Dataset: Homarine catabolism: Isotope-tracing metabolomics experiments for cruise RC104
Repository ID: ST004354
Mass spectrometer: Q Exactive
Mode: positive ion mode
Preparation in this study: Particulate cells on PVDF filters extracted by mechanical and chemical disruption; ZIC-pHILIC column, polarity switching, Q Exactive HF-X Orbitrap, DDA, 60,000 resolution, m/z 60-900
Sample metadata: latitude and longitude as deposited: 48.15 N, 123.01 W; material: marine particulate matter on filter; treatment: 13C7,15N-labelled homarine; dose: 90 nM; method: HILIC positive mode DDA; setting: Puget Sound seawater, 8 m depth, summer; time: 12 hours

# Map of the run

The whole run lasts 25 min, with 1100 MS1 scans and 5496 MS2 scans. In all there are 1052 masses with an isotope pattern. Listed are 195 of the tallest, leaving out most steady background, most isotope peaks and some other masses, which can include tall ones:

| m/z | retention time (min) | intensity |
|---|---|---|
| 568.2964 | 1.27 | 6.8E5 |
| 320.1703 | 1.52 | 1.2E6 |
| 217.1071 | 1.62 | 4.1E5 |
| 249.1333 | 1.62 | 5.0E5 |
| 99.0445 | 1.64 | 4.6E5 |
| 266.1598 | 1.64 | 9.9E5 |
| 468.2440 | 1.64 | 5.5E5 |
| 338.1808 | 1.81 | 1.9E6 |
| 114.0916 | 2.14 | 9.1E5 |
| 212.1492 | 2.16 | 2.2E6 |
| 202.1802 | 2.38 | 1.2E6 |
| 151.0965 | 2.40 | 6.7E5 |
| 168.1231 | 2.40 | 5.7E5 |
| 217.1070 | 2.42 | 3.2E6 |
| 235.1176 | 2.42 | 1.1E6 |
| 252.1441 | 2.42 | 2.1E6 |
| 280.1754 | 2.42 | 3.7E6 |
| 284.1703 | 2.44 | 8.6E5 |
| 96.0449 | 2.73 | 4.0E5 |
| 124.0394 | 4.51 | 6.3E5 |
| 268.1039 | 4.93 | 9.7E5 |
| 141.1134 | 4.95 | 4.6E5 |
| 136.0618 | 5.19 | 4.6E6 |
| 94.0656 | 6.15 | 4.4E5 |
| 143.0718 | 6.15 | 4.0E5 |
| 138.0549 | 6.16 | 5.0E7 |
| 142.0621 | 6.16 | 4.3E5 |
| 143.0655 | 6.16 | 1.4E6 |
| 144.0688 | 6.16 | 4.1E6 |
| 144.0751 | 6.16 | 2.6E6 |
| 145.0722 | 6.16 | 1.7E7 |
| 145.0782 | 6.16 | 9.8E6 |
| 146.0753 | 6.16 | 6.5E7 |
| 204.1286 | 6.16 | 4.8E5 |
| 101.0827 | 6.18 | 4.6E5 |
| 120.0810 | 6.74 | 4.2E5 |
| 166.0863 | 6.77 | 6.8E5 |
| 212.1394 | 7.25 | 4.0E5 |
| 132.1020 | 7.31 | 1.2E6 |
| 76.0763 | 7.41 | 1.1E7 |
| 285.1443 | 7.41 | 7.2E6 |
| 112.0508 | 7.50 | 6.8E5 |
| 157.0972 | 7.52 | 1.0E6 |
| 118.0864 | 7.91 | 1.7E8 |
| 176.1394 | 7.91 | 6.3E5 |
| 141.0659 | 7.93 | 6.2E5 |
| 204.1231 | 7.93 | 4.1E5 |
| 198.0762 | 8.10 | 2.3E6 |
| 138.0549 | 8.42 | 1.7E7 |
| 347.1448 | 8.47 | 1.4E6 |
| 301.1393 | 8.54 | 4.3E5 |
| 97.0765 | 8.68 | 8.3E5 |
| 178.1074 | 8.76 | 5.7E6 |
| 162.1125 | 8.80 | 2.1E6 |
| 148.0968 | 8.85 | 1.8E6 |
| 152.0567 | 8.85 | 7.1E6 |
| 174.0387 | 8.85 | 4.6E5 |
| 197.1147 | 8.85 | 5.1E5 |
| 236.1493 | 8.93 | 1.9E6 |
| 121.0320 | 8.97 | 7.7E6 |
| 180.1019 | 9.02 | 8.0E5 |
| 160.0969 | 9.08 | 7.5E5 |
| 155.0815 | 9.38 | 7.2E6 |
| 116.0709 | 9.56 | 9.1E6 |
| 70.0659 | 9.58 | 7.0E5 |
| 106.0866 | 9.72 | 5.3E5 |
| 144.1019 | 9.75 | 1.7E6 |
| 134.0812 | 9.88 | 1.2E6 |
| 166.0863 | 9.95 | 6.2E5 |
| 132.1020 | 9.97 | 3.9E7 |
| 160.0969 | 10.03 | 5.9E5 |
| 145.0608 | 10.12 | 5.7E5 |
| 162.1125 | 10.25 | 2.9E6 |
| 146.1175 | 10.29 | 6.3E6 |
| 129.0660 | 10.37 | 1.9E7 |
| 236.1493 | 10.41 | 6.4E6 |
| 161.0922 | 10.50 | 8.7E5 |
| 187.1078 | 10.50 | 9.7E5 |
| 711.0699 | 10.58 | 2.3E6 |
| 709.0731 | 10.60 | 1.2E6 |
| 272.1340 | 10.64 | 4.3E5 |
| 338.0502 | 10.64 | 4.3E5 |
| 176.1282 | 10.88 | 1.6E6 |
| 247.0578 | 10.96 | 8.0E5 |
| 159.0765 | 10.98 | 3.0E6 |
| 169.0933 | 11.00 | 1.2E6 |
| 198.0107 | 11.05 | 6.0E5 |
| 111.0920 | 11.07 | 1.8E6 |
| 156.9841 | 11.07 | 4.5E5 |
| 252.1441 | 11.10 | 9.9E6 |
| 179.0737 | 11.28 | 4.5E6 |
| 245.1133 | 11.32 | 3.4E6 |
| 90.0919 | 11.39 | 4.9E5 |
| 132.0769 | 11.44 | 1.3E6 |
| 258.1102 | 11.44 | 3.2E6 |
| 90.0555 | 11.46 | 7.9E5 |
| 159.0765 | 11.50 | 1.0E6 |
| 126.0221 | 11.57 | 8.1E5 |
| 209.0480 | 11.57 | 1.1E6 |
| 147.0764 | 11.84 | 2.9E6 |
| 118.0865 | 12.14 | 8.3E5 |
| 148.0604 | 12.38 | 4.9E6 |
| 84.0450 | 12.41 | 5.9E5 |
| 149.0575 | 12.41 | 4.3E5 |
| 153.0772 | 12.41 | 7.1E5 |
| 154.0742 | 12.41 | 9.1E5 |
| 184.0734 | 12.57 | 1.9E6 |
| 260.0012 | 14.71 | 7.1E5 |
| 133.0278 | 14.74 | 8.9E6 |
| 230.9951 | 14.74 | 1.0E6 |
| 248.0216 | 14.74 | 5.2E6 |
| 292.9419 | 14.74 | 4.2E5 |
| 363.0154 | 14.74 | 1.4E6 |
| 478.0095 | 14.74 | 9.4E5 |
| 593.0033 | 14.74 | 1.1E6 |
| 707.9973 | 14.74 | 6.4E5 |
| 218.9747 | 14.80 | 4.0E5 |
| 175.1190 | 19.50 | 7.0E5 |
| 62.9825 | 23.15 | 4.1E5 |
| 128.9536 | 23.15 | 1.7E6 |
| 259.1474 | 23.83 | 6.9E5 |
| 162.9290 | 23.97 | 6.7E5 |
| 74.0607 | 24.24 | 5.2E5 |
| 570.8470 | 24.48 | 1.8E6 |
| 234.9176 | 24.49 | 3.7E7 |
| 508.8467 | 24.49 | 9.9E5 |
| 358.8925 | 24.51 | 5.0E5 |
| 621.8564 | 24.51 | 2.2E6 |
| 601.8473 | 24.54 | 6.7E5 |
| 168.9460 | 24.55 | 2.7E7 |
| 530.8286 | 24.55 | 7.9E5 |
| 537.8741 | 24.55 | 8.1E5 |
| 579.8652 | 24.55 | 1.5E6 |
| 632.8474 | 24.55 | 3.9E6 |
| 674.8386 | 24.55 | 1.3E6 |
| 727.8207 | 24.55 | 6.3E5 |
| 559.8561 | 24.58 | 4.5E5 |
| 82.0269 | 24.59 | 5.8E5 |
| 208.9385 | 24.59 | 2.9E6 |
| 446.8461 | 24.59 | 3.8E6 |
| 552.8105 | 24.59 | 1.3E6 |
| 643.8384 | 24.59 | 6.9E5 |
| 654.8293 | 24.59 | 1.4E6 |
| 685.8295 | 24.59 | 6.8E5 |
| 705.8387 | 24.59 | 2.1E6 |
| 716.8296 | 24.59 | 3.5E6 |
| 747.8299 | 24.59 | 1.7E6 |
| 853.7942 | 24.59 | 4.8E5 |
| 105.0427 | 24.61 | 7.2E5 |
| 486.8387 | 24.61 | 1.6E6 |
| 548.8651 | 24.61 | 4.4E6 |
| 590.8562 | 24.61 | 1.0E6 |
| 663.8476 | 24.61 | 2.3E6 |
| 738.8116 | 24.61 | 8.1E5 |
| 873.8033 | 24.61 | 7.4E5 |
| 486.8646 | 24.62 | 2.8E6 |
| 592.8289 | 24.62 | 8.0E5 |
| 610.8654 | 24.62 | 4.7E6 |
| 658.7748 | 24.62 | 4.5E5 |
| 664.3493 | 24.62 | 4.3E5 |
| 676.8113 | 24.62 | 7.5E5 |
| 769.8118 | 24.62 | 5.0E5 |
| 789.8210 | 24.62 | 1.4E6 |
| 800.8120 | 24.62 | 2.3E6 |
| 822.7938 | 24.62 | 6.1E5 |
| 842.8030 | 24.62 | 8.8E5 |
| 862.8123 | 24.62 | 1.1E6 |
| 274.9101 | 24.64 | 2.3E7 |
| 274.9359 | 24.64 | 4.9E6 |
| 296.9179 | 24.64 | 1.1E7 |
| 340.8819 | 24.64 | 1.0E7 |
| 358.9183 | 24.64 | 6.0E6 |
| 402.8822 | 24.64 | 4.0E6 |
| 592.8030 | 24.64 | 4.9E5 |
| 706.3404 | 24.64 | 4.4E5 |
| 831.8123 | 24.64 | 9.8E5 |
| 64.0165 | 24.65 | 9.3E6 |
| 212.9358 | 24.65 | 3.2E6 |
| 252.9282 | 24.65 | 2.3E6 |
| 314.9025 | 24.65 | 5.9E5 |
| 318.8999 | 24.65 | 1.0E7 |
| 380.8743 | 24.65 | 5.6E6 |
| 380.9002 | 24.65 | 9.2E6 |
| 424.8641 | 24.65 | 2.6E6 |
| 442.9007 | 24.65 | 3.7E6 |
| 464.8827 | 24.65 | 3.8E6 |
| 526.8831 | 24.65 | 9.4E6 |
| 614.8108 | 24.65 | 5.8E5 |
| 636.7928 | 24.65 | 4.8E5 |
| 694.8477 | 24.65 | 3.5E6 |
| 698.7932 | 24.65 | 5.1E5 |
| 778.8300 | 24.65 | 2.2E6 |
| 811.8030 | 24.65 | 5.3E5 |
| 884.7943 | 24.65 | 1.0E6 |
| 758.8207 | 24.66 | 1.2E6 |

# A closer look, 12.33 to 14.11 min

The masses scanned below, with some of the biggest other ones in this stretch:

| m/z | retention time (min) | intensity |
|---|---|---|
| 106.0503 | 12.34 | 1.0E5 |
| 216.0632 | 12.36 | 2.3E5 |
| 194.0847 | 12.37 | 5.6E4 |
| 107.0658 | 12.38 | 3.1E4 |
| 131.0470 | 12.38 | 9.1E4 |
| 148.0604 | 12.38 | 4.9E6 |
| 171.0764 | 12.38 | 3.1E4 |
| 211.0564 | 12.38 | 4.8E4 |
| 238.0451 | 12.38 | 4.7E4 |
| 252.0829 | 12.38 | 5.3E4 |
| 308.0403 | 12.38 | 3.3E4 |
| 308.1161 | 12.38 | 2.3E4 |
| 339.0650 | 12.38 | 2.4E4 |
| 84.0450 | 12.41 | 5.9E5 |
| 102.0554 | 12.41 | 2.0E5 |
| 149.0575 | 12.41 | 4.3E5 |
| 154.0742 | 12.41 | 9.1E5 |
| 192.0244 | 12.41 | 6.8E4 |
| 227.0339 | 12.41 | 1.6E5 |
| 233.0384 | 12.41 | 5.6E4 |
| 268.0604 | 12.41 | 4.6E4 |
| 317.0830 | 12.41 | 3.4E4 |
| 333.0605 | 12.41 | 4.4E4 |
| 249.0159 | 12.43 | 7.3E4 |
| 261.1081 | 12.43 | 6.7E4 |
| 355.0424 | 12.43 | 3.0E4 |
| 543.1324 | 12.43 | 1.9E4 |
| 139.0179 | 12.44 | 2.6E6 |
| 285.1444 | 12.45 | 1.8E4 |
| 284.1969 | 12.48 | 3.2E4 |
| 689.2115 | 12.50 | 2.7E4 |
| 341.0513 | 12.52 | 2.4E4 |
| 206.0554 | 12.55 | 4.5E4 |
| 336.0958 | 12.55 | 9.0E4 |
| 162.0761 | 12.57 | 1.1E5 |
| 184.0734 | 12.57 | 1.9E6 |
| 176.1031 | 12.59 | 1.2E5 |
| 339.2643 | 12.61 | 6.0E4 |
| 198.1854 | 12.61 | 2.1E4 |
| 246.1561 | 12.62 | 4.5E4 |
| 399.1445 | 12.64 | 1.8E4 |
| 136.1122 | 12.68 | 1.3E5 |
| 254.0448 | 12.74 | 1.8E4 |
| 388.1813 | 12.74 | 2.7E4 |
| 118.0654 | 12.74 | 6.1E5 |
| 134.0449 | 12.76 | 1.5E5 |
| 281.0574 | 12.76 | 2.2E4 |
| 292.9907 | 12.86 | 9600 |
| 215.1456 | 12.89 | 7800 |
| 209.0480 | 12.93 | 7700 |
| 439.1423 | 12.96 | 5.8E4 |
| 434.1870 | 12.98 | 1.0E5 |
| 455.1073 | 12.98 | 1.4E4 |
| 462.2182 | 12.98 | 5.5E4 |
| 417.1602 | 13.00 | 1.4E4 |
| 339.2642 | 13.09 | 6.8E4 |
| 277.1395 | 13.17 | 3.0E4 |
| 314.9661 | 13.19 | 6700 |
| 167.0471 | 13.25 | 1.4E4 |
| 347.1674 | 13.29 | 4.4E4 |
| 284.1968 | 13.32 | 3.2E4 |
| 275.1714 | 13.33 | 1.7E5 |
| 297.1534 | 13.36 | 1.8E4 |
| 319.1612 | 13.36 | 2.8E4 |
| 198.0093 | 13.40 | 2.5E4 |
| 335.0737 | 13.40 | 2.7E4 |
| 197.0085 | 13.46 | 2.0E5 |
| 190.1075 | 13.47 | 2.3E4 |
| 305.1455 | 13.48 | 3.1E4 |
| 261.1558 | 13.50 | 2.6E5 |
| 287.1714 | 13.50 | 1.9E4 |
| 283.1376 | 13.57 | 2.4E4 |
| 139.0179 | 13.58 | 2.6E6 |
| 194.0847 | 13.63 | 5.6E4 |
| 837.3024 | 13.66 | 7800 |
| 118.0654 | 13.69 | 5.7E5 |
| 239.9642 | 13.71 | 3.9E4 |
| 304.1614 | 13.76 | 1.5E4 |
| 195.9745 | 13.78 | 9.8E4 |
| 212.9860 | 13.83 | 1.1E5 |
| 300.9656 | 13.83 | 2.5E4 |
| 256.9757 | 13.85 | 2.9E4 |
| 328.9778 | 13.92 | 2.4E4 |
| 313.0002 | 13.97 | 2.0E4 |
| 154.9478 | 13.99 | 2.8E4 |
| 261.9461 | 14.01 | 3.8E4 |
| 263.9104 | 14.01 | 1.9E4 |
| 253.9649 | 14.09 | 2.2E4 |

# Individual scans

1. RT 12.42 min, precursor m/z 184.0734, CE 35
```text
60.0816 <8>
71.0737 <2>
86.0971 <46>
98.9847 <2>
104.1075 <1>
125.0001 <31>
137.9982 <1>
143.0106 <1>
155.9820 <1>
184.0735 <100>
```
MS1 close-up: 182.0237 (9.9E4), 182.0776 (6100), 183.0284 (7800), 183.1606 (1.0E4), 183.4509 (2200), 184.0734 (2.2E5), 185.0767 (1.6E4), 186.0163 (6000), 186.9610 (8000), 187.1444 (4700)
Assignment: Ion formula C5H15NO4P+; adduct and structure open. (p = 1.00).
Assigned peaks: 60.0816: C3H10N+; 86.0971: C5H12N+ loss of H3PO4; 98.9847: H4O4P+ loss of C5H11N; 125.0001: C2H6O4P+ loss of C3H9N; 184.0735: C5H15NO4P+ precursor

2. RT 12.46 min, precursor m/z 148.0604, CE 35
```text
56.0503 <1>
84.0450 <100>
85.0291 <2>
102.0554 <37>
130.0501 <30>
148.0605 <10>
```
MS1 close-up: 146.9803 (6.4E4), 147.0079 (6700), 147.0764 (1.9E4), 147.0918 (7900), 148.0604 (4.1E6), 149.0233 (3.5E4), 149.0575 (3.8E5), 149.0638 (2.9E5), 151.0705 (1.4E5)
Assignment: [M+H]+ of glutamic acid (C5H9NO4); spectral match. C(=O)(O)CCC(N)C(=O)O. Compound class: Carboxylic acids and derivatives.
Assigned peaks: 56.0503: C3H6N+ loss of C2H4O4; 84.0450: C4H6NO+ loss of CH2O2 + H2O; 85.0291: C4H5O2+ loss of CH5NO2; 102.0554: C4H8NO2+ loss of CH2O2; 130.0501: C5H8NO3+ loss of H2O; 148.0605: C5H10NO4+ precursor

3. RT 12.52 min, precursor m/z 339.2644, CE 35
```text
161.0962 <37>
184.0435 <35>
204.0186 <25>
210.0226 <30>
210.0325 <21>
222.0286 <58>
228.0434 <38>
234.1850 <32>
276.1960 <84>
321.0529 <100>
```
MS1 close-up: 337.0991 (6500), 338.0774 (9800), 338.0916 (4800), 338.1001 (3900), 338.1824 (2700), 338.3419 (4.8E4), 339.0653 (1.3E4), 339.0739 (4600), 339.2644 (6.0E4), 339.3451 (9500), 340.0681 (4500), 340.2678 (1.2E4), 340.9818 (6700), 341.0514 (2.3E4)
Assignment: By mass alone: 161.0962 C11H13O+.

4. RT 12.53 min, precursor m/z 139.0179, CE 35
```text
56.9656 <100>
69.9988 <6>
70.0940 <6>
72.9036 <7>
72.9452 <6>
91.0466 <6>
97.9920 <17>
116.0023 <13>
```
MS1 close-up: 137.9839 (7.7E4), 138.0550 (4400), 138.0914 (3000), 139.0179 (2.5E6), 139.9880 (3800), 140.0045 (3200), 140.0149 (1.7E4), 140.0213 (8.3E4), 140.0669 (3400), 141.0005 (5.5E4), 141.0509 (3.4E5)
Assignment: Likely calcium adduct ion: CaC4H7N2O+. This scan alone may not settle the call. (p = 0.91)

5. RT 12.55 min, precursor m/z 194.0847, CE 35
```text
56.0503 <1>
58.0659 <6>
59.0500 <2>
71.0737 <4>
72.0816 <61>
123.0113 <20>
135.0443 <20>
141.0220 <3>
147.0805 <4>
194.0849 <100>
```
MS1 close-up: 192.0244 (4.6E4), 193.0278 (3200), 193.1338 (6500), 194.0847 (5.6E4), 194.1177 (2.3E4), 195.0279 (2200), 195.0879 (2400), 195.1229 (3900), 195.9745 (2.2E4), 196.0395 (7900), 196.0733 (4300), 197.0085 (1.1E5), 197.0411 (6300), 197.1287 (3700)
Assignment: Best ion formula, uncertain: C7H16NO3S+. (p = 0.77).
Assigned peaks: 58.0659: C3H8N+; 72.0816: C4H10N+; 123.0113: C3H7O3S+ loss of C4H9N; 194.0849: C7H16NO3S+ precursor

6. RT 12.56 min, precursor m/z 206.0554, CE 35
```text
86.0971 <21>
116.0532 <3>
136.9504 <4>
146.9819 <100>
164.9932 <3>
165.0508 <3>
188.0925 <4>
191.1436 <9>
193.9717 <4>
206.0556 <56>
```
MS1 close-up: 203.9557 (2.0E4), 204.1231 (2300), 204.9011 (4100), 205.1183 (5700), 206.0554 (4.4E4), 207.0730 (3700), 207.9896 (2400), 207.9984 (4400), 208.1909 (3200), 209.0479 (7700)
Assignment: [M+Na]+ of C5H14NO4P; best candidate, uncertain: Phosphocholine, C[N+](C)(C)CCOP(=O)([O-])O. This scan alone may not settle the call. (p = 0.59).
Assigned peaks: 86.0971: C5H12N+; 146.9819: C2H5NaO4P+ loss of C3H9N; 206.0556: C5H14NNaO4P+ precursor
Chance of each structure for C5H14NO4P [M+Na]+: Phosphocholine, C[N+](C)(C)CCOP(=O)([O-])O: 59%; something else: 41%

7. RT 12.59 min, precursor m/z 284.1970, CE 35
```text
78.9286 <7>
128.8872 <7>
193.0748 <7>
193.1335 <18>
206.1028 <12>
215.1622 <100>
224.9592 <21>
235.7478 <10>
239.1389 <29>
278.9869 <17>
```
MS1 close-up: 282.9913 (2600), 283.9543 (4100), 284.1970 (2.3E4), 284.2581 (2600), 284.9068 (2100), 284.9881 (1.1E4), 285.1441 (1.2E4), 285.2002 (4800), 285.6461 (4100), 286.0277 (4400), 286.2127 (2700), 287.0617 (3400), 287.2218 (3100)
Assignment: Reads as inorganic or metal-containing ion. This scan alone may not settle the call. (p = 0.78)

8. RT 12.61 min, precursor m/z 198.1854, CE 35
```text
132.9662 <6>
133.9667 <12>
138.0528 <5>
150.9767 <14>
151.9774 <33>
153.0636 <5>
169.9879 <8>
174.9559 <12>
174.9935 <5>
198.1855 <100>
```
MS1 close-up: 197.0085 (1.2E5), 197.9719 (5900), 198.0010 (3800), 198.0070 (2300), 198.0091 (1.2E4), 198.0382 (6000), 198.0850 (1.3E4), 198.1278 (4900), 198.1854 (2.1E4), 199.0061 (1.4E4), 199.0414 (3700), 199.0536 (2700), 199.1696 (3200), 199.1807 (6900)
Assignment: Reads as inorganic or metal-containing ion. (p = 0.80) The spectrum may be mixed.

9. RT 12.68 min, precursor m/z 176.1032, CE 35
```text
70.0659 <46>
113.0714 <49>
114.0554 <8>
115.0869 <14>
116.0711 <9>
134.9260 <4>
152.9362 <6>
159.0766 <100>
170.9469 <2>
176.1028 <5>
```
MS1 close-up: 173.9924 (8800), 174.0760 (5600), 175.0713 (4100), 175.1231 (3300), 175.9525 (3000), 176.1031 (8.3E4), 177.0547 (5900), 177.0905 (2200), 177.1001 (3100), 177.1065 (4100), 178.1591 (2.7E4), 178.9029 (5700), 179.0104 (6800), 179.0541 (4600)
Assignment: [M+H]+ of Citrulline (C6H13N3O3); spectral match. NC(=O)NCCCC(N)C(=O)O. (Organic acids and derivatives > Carboxylic acids and derivatives).
Assigned peaks: 70.0659: C4H8N+; 113.0714: C5H9N2O+ loss of CH5NO2; 114.0554: C5H8NO2+ loss of CH6N2O; 115.0869: C5H11N2O+ loss of CH3NO2; 116.0711: C5H10NO2+ (piece *CCCC(N)C(=O)O); 159.0766: C6H11N2O3+ loss of NH3; 176.1028: C6H14N3O3+ precursor

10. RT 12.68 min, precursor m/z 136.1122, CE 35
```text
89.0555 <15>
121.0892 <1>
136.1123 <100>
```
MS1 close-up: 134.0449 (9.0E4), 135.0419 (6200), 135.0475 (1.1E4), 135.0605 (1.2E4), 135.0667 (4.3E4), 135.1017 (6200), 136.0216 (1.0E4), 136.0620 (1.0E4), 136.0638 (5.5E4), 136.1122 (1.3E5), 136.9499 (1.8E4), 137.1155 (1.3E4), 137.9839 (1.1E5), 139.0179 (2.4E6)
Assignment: Best ion formula, uncertain: C9H14N+.

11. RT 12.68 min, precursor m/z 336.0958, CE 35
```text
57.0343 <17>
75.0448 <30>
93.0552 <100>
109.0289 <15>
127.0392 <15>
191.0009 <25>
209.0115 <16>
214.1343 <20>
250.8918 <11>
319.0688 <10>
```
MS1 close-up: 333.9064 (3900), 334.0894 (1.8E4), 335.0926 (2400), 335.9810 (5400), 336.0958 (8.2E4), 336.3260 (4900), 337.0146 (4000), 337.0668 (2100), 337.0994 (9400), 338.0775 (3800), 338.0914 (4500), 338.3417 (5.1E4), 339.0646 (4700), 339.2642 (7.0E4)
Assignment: Tentatively O=S(=O)(O)CC1OC(OCC(O)CO)C(O)C(O)C1O or a related isomer (C9H18O10S, [M+NH4]+). (p = 0.66). Class: Glycerolipids.
Assigned peaks: 57.0343: C3H5O+; 75.0448: C3H7O2+; 93.0552: C3H9O3+; 109.0289: C6H5O2+; 127.0392: C6H7O3+; 191.0009: C6H7O5S+; 209.0115: C6H9O6S+

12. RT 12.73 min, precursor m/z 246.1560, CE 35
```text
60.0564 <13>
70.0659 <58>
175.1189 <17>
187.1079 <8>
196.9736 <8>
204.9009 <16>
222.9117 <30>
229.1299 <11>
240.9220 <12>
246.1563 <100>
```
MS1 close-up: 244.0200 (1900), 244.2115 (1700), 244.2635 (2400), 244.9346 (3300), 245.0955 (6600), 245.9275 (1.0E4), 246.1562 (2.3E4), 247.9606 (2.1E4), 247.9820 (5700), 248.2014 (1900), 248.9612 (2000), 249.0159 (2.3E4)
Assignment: C9H20N5O3+; most likely C9H19N5O3 as [M+H]+. No structure assigned. (p = 0.99). Class: Carboxylic acids and derivatives.
Assigned peaks: 70.0659: C4H8N+; 175.1189: C6H15N4O2+ loss of C3H5NO; 187.1079: C8H15N2O3+ loss of CH5N3; 229.1299: C9H17N4O3+ loss of NH3; 246.1563: C9H20N5O3+ precursor
Chance of each structure for C9H19N5O3 [M+H]+: Arginylalanine, CC(NC(=O)C(N)CCCNC(=N)N)C(=O)O: 21%; something else: 79%

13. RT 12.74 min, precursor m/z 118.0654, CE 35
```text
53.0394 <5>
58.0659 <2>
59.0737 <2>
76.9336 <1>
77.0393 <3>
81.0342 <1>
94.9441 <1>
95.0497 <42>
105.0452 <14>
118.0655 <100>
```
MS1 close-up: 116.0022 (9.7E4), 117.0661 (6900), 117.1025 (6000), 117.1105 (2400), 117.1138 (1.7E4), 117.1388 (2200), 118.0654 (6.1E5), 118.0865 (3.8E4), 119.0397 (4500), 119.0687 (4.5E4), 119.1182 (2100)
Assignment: Best ion formula, uncertain: C8H8N+.

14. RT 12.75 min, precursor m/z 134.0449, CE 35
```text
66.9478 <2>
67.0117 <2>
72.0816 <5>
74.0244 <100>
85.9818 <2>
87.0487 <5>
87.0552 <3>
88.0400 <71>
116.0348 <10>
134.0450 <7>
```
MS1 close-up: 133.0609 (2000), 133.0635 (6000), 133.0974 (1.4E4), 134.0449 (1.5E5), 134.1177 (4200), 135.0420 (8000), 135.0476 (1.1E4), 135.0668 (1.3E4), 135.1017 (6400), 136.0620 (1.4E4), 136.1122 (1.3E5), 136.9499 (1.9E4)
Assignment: C4H7NO4, seen as [M+H]+; assigned to Aspartic acid, NC(CC(=O)O)C(=O)O. (p = 0.97). Class: Carboxylic acids and derivatives.
Assigned peaks: 74.0244: C2H4NO2+ loss of C2H4O2; 88.0400: C3H6NO2+ loss of CH2O2; 116.0348: C4H6NO3+ loss of H2O; 134.0450: C4H8NO4+ precursor
Chance of each structure for C4H7NO4 [M+H]+: Aspartic acid, NC(CC(=O)O)C(=O)O: 97%; something else: 3%

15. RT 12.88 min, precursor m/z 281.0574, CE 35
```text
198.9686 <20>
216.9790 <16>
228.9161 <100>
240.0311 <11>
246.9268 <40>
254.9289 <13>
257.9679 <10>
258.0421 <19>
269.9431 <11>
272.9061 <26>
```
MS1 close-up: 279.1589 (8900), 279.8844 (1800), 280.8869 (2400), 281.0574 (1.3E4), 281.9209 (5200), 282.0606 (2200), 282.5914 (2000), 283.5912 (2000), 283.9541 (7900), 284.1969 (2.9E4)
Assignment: Reads as inorganic or metal-containing ion. (p = 0.65)

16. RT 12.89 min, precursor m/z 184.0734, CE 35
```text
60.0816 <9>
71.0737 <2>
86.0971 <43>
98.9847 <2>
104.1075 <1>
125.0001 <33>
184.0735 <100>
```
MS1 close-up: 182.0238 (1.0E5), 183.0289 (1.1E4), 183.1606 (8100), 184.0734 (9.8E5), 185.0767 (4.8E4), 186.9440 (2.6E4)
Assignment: This mass peaks at the same time as that of scan 6, and together they fit one molecule, C5H14NO4P, as [M+Na]+ there and [M+H]+ here. The ion is then C5H15NO4P+.
Assigned peaks: 60.0816: C3H10N+; 86.0971: C5H12N+ loss of H3PO4; 98.9847: H4O4P+ loss of C5H11N; 125.0001: C2H6O4P+ loss of C3H9N; 184.0735: C5H15NO4P+ precursor

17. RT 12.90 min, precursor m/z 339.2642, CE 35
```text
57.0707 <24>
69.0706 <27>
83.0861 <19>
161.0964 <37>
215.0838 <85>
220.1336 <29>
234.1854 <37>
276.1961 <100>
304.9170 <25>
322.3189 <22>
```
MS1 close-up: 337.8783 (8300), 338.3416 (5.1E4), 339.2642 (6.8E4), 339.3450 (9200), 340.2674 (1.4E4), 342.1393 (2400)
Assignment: By mass alone: 83.0861 C6H11+.

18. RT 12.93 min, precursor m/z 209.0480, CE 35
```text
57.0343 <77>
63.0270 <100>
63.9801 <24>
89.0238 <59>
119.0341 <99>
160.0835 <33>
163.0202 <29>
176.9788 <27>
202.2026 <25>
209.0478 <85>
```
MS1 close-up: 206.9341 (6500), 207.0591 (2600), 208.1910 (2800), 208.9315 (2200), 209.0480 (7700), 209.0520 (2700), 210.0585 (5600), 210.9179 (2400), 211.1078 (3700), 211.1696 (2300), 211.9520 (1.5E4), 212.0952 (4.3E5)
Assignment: Best ion formula, uncertain: C7H13O5S+. This scan alone may not settle the call. (p = 0.84).
Assigned peaks: 57.0343: C3H5O+; 63.0270: C2H7S+; 89.0238: C3H5O3+; 119.0341: C4H7O4+ loss of C3H6OS; 209.0478: C7H13O5S+ precursor
Chance of each structure for C7H13O5S [M]+: C[S+](C)CC(C(=O)O)C(O)C(=O)O (in silico): 7%; C[S+](C)CC(O)C(O)C(=O)C(=O)O (in silico): 5%; something else: 88%

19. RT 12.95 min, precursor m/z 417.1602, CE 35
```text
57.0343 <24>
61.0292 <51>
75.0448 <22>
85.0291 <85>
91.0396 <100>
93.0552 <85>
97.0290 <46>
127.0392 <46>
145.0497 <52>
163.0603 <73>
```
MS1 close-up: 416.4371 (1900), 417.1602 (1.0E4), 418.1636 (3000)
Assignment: C15H29O13+; most likely C15H28O13 as [M+H]+. No structure assigned. (p = 0.97). Class: Glycerolipids.
Assigned peaks: 57.0343: C3H5O+; 61.0292: C2H5O2+; 75.0448: C3H7O2+; 85.0291: C4H5O2+; 91.0396: C3H7O3+; 93.0552: C3H9O3+; 97.0290: C5H5O2+; 127.0392: C6H7O3+; 145.0497: C6H9O4+; 163.0603: C6H11O5+

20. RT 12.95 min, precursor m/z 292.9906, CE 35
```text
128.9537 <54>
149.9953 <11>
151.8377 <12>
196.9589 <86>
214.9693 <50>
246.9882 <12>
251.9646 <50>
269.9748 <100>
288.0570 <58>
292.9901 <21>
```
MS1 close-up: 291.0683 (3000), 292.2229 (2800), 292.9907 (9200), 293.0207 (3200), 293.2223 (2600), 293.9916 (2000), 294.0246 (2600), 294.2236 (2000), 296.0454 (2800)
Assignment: Reads as inorganic or metal-containing ion. (p = 0.65)

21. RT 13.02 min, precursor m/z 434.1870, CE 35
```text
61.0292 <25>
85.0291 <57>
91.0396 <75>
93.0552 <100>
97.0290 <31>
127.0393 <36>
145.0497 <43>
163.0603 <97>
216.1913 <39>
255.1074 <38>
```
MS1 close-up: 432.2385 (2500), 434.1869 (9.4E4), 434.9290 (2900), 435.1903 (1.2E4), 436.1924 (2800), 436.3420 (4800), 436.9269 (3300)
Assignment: Appears at about the same time as scan 19, and the two masses fit one molecule, C15H28O13, as [M+H]+ there and [M+NH4]+ here. So this ion is probably C15H32NO13+.
Assigned peaks: 61.0292: C2H5O2+; 85.0291: C4H5O2+; 91.0396: C3H7O3+; 93.0552: C3H9O3+; 97.0290: C5H5O2+; 127.0393: C6H7O3+; 145.0497: C6H9O4+; 163.0603: C6H11O5+; 255.1074: C9H19O8+
Chance of each structure for C15H28O13 [M+NH4]+: OCC(O)COC1OC(COC2OC(CO)C(O)C(O)C2O)C(O)C(O)C1O: 9%; OCC1OC(OCC(O)COC2OC(CO)C(O)C(O)C2O)C(O)C(O)C1O: 5%; 2-(D-glucopyranosyloxy)-3-hydroxypropyl D-galactopyranoside, OCC(COC1OC(CO)C(O)C(O)C1O)OC1OC(CO)C(O)C(O)C1O: 4%; something else: 82%

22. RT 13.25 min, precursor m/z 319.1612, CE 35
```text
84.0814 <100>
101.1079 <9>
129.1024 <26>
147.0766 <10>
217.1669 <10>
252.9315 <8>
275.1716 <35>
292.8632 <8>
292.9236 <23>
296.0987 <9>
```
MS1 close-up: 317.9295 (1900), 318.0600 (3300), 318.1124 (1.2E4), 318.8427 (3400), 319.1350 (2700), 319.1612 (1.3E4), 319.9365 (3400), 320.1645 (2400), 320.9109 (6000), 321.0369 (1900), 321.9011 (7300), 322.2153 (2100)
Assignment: Best ion formula, uncertain: C12H23N4O6+. (p = 0.51).
Assigned peaks: 84.0814: C5H10N+; 101.1079: C5H13N2+; 129.1024: C6H13N2O+; 147.0766: C5H11N2O3+; 217.1669: C9H21N4O2+; 275.1716: C11H23N4O4+ loss of CO2

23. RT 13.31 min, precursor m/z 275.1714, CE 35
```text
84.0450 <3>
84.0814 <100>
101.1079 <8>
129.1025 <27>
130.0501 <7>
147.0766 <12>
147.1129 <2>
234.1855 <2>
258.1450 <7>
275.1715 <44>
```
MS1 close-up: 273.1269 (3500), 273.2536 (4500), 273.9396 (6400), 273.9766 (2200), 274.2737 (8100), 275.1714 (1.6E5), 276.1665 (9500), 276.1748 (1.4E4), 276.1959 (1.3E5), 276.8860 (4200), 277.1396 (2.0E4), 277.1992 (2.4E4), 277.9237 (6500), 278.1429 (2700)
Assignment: Ion formula C11H23N4O4+; adduct and structure open. (p = 1.00). Class: Carboxylic acids and derivatives.
Assigned peaks: 84.0814: C5H10N+; 101.1079: C5H13N2+; 129.1025: C6H13N2O+; 130.0501: C5H8NO3+; 147.0766: C5H11N2O3+; 258.1450: C11H20N3O4+ loss of NH3; 275.1715: C11H23N4O4+ precursor

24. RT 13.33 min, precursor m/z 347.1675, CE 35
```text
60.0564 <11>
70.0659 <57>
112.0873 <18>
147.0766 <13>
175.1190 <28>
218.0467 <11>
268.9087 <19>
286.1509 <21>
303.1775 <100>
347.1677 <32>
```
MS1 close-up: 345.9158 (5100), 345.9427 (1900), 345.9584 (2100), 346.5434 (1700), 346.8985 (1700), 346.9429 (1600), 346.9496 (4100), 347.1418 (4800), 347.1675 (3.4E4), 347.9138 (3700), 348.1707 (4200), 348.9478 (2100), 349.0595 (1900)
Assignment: C12H23N6O6+; most likely C12H22N6O6 as [M+H]+. No structure assigned. (p = 0.98).
Assigned peaks: 70.0659: C4H8N+; 112.0873: C5H10N3+; 147.0766: C5H11N2O3+; 175.1190: C6H15N4O2+; 286.1509: C11H20N5O4+ loss of CH3NO2; 347.1677: C12H23N6O6+ precursor

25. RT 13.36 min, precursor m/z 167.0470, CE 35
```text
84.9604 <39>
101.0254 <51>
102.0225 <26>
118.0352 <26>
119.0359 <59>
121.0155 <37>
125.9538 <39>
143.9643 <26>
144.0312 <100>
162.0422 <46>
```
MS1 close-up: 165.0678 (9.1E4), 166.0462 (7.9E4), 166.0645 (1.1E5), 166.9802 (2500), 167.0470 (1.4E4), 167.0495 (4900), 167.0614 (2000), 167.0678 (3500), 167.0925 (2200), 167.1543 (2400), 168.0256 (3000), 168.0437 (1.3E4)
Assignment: No annotation. The spectrum may be mixed.

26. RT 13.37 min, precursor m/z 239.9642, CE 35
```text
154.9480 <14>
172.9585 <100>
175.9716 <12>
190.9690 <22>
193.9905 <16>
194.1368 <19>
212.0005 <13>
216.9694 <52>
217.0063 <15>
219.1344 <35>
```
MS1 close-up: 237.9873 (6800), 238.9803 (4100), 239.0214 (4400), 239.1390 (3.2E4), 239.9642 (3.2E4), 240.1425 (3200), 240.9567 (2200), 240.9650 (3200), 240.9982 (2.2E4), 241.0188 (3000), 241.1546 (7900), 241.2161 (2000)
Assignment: Reads as inorganic or metal-containing ion. (p = 0.80)

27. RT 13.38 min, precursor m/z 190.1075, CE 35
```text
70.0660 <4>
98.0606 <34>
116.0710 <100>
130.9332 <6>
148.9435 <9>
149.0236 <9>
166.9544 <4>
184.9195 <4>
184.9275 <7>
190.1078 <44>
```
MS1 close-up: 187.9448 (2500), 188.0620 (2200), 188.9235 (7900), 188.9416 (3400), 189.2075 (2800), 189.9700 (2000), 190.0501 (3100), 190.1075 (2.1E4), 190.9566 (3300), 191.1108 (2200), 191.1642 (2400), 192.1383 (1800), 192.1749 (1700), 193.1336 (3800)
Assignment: Best ion formula, uncertain: C8H16NO4+. This spectrum alone may not be enough to confirm it. (p = 0.84).
Assigned peaks: 98.0606: C5H8NO+ loss of C3H8O3; 116.0710: C5H10NO2+ loss of C3H6O2; 190.1078: C8H16NO4+ precursor

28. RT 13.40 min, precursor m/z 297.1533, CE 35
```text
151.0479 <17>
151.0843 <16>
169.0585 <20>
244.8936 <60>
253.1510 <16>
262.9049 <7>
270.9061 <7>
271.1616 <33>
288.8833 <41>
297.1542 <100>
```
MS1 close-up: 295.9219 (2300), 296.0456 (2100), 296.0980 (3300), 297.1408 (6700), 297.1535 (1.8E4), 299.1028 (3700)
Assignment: Ion formula C11H22N4NaO4+; adduct and structure open. This ion alone may not settle the call.

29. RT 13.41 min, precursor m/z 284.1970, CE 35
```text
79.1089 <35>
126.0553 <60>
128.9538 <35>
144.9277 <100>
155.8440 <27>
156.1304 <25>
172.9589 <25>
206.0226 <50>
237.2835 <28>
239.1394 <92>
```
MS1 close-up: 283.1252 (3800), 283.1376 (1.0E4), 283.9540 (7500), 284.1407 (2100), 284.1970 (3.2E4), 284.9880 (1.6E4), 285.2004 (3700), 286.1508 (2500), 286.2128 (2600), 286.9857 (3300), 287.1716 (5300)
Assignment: Losses from the precursor: C2H7N to 239.1394. By mass alone: 126.0553 C6H8NO2+.

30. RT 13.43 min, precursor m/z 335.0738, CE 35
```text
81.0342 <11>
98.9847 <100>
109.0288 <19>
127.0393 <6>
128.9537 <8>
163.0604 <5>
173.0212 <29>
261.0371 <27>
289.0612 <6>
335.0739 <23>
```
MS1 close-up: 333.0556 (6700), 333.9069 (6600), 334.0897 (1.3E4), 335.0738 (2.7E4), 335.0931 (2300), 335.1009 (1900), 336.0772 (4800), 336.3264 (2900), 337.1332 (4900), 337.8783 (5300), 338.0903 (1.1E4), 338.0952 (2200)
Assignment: C9H20O11P+; most likely C9H19O11P as [M+H]+. No structure assigned. (p = 0.99). Class: Glycerophospholipids.
Assigned peaks: 81.0342: C5H5O+; 98.9847: H4O4P+; 109.0288: C6H5O2+; 127.0393: C6H7O3+; 163.0604: C6H11O5+; 173.0212: C3H10O6P+; 261.0371: C6H14O9P+ loss of C3H6O2; 335.0739: C9H20O11P+ precursor
Chance of each structure for C9H19O11P [M+H]+: Glycerylphosphoinositol, O=P(O)(OCC(O)CO)OC1C(O)C(O)C(O)C(O)C1O: 39%; O=P(O)(OCC(O)CO)OC1OC(CO)C(O)C(O)C1O: 4%; O=P(O)(OC(CO)CO)OC1C(O)C(O)C(O)C(O)C1O (in silico): 3%; something else: 54%

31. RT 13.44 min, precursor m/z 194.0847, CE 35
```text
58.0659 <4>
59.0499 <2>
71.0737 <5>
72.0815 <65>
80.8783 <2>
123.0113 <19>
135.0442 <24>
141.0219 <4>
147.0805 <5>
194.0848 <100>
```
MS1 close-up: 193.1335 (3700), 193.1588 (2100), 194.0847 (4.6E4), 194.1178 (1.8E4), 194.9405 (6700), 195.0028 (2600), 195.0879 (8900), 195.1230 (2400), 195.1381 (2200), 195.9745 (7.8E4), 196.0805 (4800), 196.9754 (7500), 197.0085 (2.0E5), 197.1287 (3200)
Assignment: Best ion formula, uncertain: C7H16NO3S+. (p = 0.77).
Assigned peaks: 58.0659: C3H8N+; 72.0815: C4H10N+; 123.0113: C3H7O3S+ loss of C4H9N; 194.0848: C7H16NO3S+ precursor

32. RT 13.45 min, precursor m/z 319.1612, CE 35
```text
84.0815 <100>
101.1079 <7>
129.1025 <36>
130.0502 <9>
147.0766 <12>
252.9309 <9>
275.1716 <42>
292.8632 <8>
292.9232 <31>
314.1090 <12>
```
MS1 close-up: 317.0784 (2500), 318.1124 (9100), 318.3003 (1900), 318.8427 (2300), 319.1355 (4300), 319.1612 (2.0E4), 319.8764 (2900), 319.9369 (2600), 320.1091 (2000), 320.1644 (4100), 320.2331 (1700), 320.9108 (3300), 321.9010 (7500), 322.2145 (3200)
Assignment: Best ion formula, uncertain: C12H23N4O6+. (p = 0.51).
Assigned peaks: 84.0815: C5H10N+; 101.1079: C5H13N2+; 129.1025: C6H13N2O+; 130.0502: C5H8NO3+; 147.0766: C5H11N2O3+; 275.1716: C11H23N4O4+ loss of CO2

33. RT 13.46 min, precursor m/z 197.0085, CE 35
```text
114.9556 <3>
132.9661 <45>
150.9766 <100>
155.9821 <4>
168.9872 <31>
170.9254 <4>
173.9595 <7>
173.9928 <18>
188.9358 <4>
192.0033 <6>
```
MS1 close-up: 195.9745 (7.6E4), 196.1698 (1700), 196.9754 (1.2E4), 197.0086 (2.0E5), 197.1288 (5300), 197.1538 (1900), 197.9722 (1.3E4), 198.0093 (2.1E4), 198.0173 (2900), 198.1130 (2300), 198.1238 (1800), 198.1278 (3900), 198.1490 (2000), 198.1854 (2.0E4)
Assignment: Reads as inorganic or metal-containing ion. (p = 0.80)

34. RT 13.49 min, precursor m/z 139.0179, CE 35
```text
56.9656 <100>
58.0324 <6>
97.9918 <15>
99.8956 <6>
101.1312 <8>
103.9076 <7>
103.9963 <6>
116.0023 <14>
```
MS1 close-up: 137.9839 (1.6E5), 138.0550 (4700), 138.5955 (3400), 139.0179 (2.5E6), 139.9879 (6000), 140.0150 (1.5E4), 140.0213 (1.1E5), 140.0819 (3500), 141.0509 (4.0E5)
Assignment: Likely calcium adduct ion: CaC4H7N2O+. This scan alone may not settle the call. (p = 0.91)

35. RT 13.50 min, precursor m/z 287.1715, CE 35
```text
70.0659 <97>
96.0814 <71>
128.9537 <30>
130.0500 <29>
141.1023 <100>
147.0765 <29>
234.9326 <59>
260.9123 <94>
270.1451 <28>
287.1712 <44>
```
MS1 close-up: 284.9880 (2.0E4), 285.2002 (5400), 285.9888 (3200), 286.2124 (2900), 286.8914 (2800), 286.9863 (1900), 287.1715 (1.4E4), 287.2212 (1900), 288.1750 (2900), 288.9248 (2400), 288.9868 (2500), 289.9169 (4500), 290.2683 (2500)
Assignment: Best ion formula, uncertain: C12H23N4O4+. (p = 0.86).
Assigned peaks: 70.0659: C4H8N+; 96.0814: C6H10N+; 130.0500: C5H8NO3+; 141.1023: C7H13N2O+; 147.0765: C5H11N2O3+; 270.1451: C12H20N3O4+ loss of NH3; 287.1712: C12H23N4O4+ precursor

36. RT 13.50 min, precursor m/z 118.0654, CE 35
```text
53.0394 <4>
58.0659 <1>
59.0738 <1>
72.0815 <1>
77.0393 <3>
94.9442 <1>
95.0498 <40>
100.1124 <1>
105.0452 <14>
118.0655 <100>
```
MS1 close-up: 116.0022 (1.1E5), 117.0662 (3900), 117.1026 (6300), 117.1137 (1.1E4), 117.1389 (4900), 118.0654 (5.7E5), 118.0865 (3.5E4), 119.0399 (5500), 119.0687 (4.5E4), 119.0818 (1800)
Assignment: Best ion formula, uncertain: C8H8N+.

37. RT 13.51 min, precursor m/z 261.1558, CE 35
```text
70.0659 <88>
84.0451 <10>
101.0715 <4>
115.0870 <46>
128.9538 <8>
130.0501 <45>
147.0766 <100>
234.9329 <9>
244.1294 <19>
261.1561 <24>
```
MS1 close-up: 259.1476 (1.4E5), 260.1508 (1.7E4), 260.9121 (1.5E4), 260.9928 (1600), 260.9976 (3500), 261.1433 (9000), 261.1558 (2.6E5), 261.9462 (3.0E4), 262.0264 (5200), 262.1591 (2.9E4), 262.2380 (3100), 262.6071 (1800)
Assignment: C10H21N4O4+; most likely C10H20N4O4 as [M+H]+. No structure assigned. (p = 0.99). Class: Carboxylic acids and derivatives.
Assigned peaks: 70.0659: C4H8N+; 84.0451: C4H6NO+; 101.0715: C4H9N2O+; 115.0870: C5H11N2O+; 130.0501: C5H8NO3+; 147.0766: C5H11N2O3+; 244.1294: C10H18N3O4+ loss of NH3; 261.1561: C10H21N4O4+ precursor
Chance of each structure for C10H20N4O4 [M+H]+: NCCCC(N)C(=O)NC(CCC(N)=O)C(=O)O (in silico): 16%; something else: 84%

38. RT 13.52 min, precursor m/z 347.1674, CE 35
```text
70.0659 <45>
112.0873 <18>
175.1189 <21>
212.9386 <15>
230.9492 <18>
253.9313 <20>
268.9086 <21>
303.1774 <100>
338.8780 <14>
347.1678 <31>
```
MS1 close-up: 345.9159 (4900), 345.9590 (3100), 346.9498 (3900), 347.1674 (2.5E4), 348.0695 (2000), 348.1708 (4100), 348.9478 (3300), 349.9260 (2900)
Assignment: C12H23N6O6+; most likely C12H22N6O6 as [M+H]+. No structure assigned.

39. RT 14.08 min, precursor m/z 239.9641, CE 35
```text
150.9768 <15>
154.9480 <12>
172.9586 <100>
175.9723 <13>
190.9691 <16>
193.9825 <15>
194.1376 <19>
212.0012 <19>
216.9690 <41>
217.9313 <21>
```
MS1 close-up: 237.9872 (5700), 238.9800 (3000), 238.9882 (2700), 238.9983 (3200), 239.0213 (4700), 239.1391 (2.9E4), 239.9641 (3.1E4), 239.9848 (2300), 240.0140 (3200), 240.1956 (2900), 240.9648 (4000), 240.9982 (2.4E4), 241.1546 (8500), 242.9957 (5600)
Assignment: Reads as inorganic or metal-containing ion. (p = 0.80)

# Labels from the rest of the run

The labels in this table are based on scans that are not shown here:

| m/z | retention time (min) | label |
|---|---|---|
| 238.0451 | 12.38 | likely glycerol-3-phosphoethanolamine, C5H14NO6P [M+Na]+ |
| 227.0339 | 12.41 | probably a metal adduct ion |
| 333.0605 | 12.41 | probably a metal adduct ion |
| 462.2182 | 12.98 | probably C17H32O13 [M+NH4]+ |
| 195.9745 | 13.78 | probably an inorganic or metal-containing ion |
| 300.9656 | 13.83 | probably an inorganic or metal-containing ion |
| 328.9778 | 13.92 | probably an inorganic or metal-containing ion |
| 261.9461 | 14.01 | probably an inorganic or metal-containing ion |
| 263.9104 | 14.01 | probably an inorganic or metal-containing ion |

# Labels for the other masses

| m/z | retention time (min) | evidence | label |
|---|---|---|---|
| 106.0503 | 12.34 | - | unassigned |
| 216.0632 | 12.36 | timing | probably [M+H]+ of the molecule that gives 238.0451 (likely glycerol-3-phosphoethanolamine) |
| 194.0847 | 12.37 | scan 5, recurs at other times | tentatively C7H16NO3S+ (perhaps background, or a peak's tail) |
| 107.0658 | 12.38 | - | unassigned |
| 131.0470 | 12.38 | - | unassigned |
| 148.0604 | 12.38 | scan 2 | putatively glutamic acid, C5H9NO4 [M+H]+ |
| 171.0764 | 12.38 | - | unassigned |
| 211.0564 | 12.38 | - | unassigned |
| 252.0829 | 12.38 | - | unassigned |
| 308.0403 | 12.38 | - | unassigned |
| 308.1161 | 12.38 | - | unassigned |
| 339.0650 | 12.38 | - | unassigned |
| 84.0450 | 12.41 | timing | probably an in-source fragment of the molecule that gives 148.0604 (putatively glutamic acid) |
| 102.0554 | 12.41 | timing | probably an in-source fragment of the molecule that gives 148.0604 (putatively glutamic acid) |
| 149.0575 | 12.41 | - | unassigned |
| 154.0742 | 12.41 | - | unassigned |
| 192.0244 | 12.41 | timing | probably [M+2Na-H]+ of the molecule that gives 148.0604 (putatively glutamic acid) |
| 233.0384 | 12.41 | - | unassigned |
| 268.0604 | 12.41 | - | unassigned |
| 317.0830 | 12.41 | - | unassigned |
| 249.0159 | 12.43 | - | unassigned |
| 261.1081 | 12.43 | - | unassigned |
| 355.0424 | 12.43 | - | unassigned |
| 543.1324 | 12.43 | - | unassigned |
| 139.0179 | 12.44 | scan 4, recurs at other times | probably a calcium adduct ion (perhaps background, or a peak's tail) |
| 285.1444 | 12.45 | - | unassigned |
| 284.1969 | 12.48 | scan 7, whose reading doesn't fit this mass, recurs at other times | unassigned (perhaps background, or a peak's tail) |
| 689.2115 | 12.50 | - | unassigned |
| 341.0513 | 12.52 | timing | probably [M+Na]+ of the molecule that gives 336.0958 (tentatively O=S(=O)(O)CC1OC(OCC(O)CO)C(O)C(O)C1O or an isomer) |
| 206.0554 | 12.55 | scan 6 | tentatively Phosphocholine, C5H14NO4P [M+Na]+ |
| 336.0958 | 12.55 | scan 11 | tentatively O=S(=O)(O)CC1OC(OCC(O)CO)C(O)C(O)C1O or an isomer, C9H18O10S [M+NH4]+ |
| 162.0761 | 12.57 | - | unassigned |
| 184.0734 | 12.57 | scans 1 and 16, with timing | probably [M+H]+ of the molecule that gives 206.0554 (tentatively Phosphocholine) |
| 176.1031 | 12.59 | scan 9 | putatively Citrulline, C6H13N3O3 [M+H]+ |
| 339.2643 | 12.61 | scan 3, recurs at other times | unassigned (perhaps background, or a peak's tail) |
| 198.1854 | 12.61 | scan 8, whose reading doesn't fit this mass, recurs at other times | unassigned (perhaps background, or a peak's tail) |
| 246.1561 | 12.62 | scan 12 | probably C9H19N5O3 [M+H]+ |
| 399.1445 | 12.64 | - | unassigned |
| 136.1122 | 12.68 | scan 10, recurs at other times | tentatively C9H14N+ (perhaps background, or a peak's tail) |
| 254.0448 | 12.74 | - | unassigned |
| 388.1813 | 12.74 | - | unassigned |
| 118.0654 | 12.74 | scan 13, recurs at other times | tentatively C8H8N+ (perhaps background, or a peak's tail) |
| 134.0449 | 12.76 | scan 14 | Aspartic acid, C4H7NO4 [M+H]+ |
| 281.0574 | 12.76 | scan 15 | probably an inorganic or metal-containing ion |
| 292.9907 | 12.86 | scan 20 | probably an inorganic or metal-containing ion |
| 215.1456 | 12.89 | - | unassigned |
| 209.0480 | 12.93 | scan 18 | tentatively C7H13O5S+ |
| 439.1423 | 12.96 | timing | probably [M+Na]+ of the molecule that gives 434.1870 (C15H28O13) |
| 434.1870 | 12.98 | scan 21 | probably C15H28O13 [M+NH4]+ |
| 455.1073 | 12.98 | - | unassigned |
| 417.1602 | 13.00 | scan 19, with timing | probably [M+H]+ of the molecule that gives 434.1870 (C15H28O13) |
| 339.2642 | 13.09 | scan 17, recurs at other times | unassigned (perhaps background, or a peak's tail) |
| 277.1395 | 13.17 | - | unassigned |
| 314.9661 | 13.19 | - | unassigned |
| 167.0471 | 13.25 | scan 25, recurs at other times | unassigned (perhaps background, or a peak's tail) |
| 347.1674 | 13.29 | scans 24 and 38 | probably C12H22N6O6 [M+H]+ |
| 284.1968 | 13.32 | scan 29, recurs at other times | unassigned (perhaps background, or a peak's tail) |
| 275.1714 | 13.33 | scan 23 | C11H23N4O4+ |
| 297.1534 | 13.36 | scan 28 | probably C11H22N4NaO4+ |
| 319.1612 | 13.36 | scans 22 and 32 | tentatively C12H23N4O6+ |
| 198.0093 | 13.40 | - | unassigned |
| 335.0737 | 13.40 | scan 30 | probably C9H19O11P [M+H]+ |
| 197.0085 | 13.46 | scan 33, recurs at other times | probably an inorganic or metal-containing ion (perhaps background, or a peak's tail) |
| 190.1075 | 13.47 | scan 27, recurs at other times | tentatively C8H16NO4+ (perhaps background, or a peak's tail) |
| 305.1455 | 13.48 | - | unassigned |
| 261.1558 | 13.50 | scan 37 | probably C10H20N4O4 [M+H]+ |
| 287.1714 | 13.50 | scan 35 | tentatively C12H23N4O4+ |
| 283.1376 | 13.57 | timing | probably [M+Na]+ of the molecule that gives 261.1558 (C10H20N4O4) |
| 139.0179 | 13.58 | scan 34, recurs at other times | probably a calcium adduct ion (perhaps background, or a peak's tail) |
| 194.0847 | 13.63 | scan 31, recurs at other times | tentatively C7H16NO3S+ (perhaps background, or a peak's tail) |
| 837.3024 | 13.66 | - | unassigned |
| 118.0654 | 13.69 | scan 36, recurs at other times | tentatively C8H8N+ (perhaps background, or a peak's tail) |
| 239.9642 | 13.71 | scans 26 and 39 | probably an inorganic or metal-containing ion |
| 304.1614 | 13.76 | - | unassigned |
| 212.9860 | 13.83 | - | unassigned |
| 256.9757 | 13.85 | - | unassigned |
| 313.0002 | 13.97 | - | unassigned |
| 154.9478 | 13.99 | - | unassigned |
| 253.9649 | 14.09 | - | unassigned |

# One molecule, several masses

- At 12.38 min, 4 masses probably come from one molecule, putatively glutamic acid (C5H9NO4): 148.0604 [M+H]+, 192.0244 [M+2Na-H]+, 84.0450 fragment and 102.0554 fragment.
- At 12.38 min, 2 masses probably come from one molecule, likely glycerol-3-phosphoethanolamine (C5H14NO6P): 238.0451 [M+Na]+ and 216.0632 [M+H]+.
- At 12.55 min, 2 masses probably come from one molecule, tentatively O=S(=O)(O)CC1OC(OCC(O)CO)C(O)C(O)C1O or an isomer (C9H18O10S): 336.0958 [M+NH4]+ and 341.0513 [M+Na]+.
- At 12.55 min, 2 masses probably come from one molecule, tentatively Phosphocholine (C5H14NO4P): 206.0554 [M+Na]+ and 184.0734 [M+H]+.
- At 12.98 min, 3 masses probably come from one molecule, C15H28O13: 434.1870 [M+NH4]+, 417.1602 [M+H]+ and 439.1423 [M+Na]+.
- At 13.50 min, 2 masses probably come from one molecule, C10H20N4O4: 261.1558 [M+H]+ and 283.1376 [M+Na]+.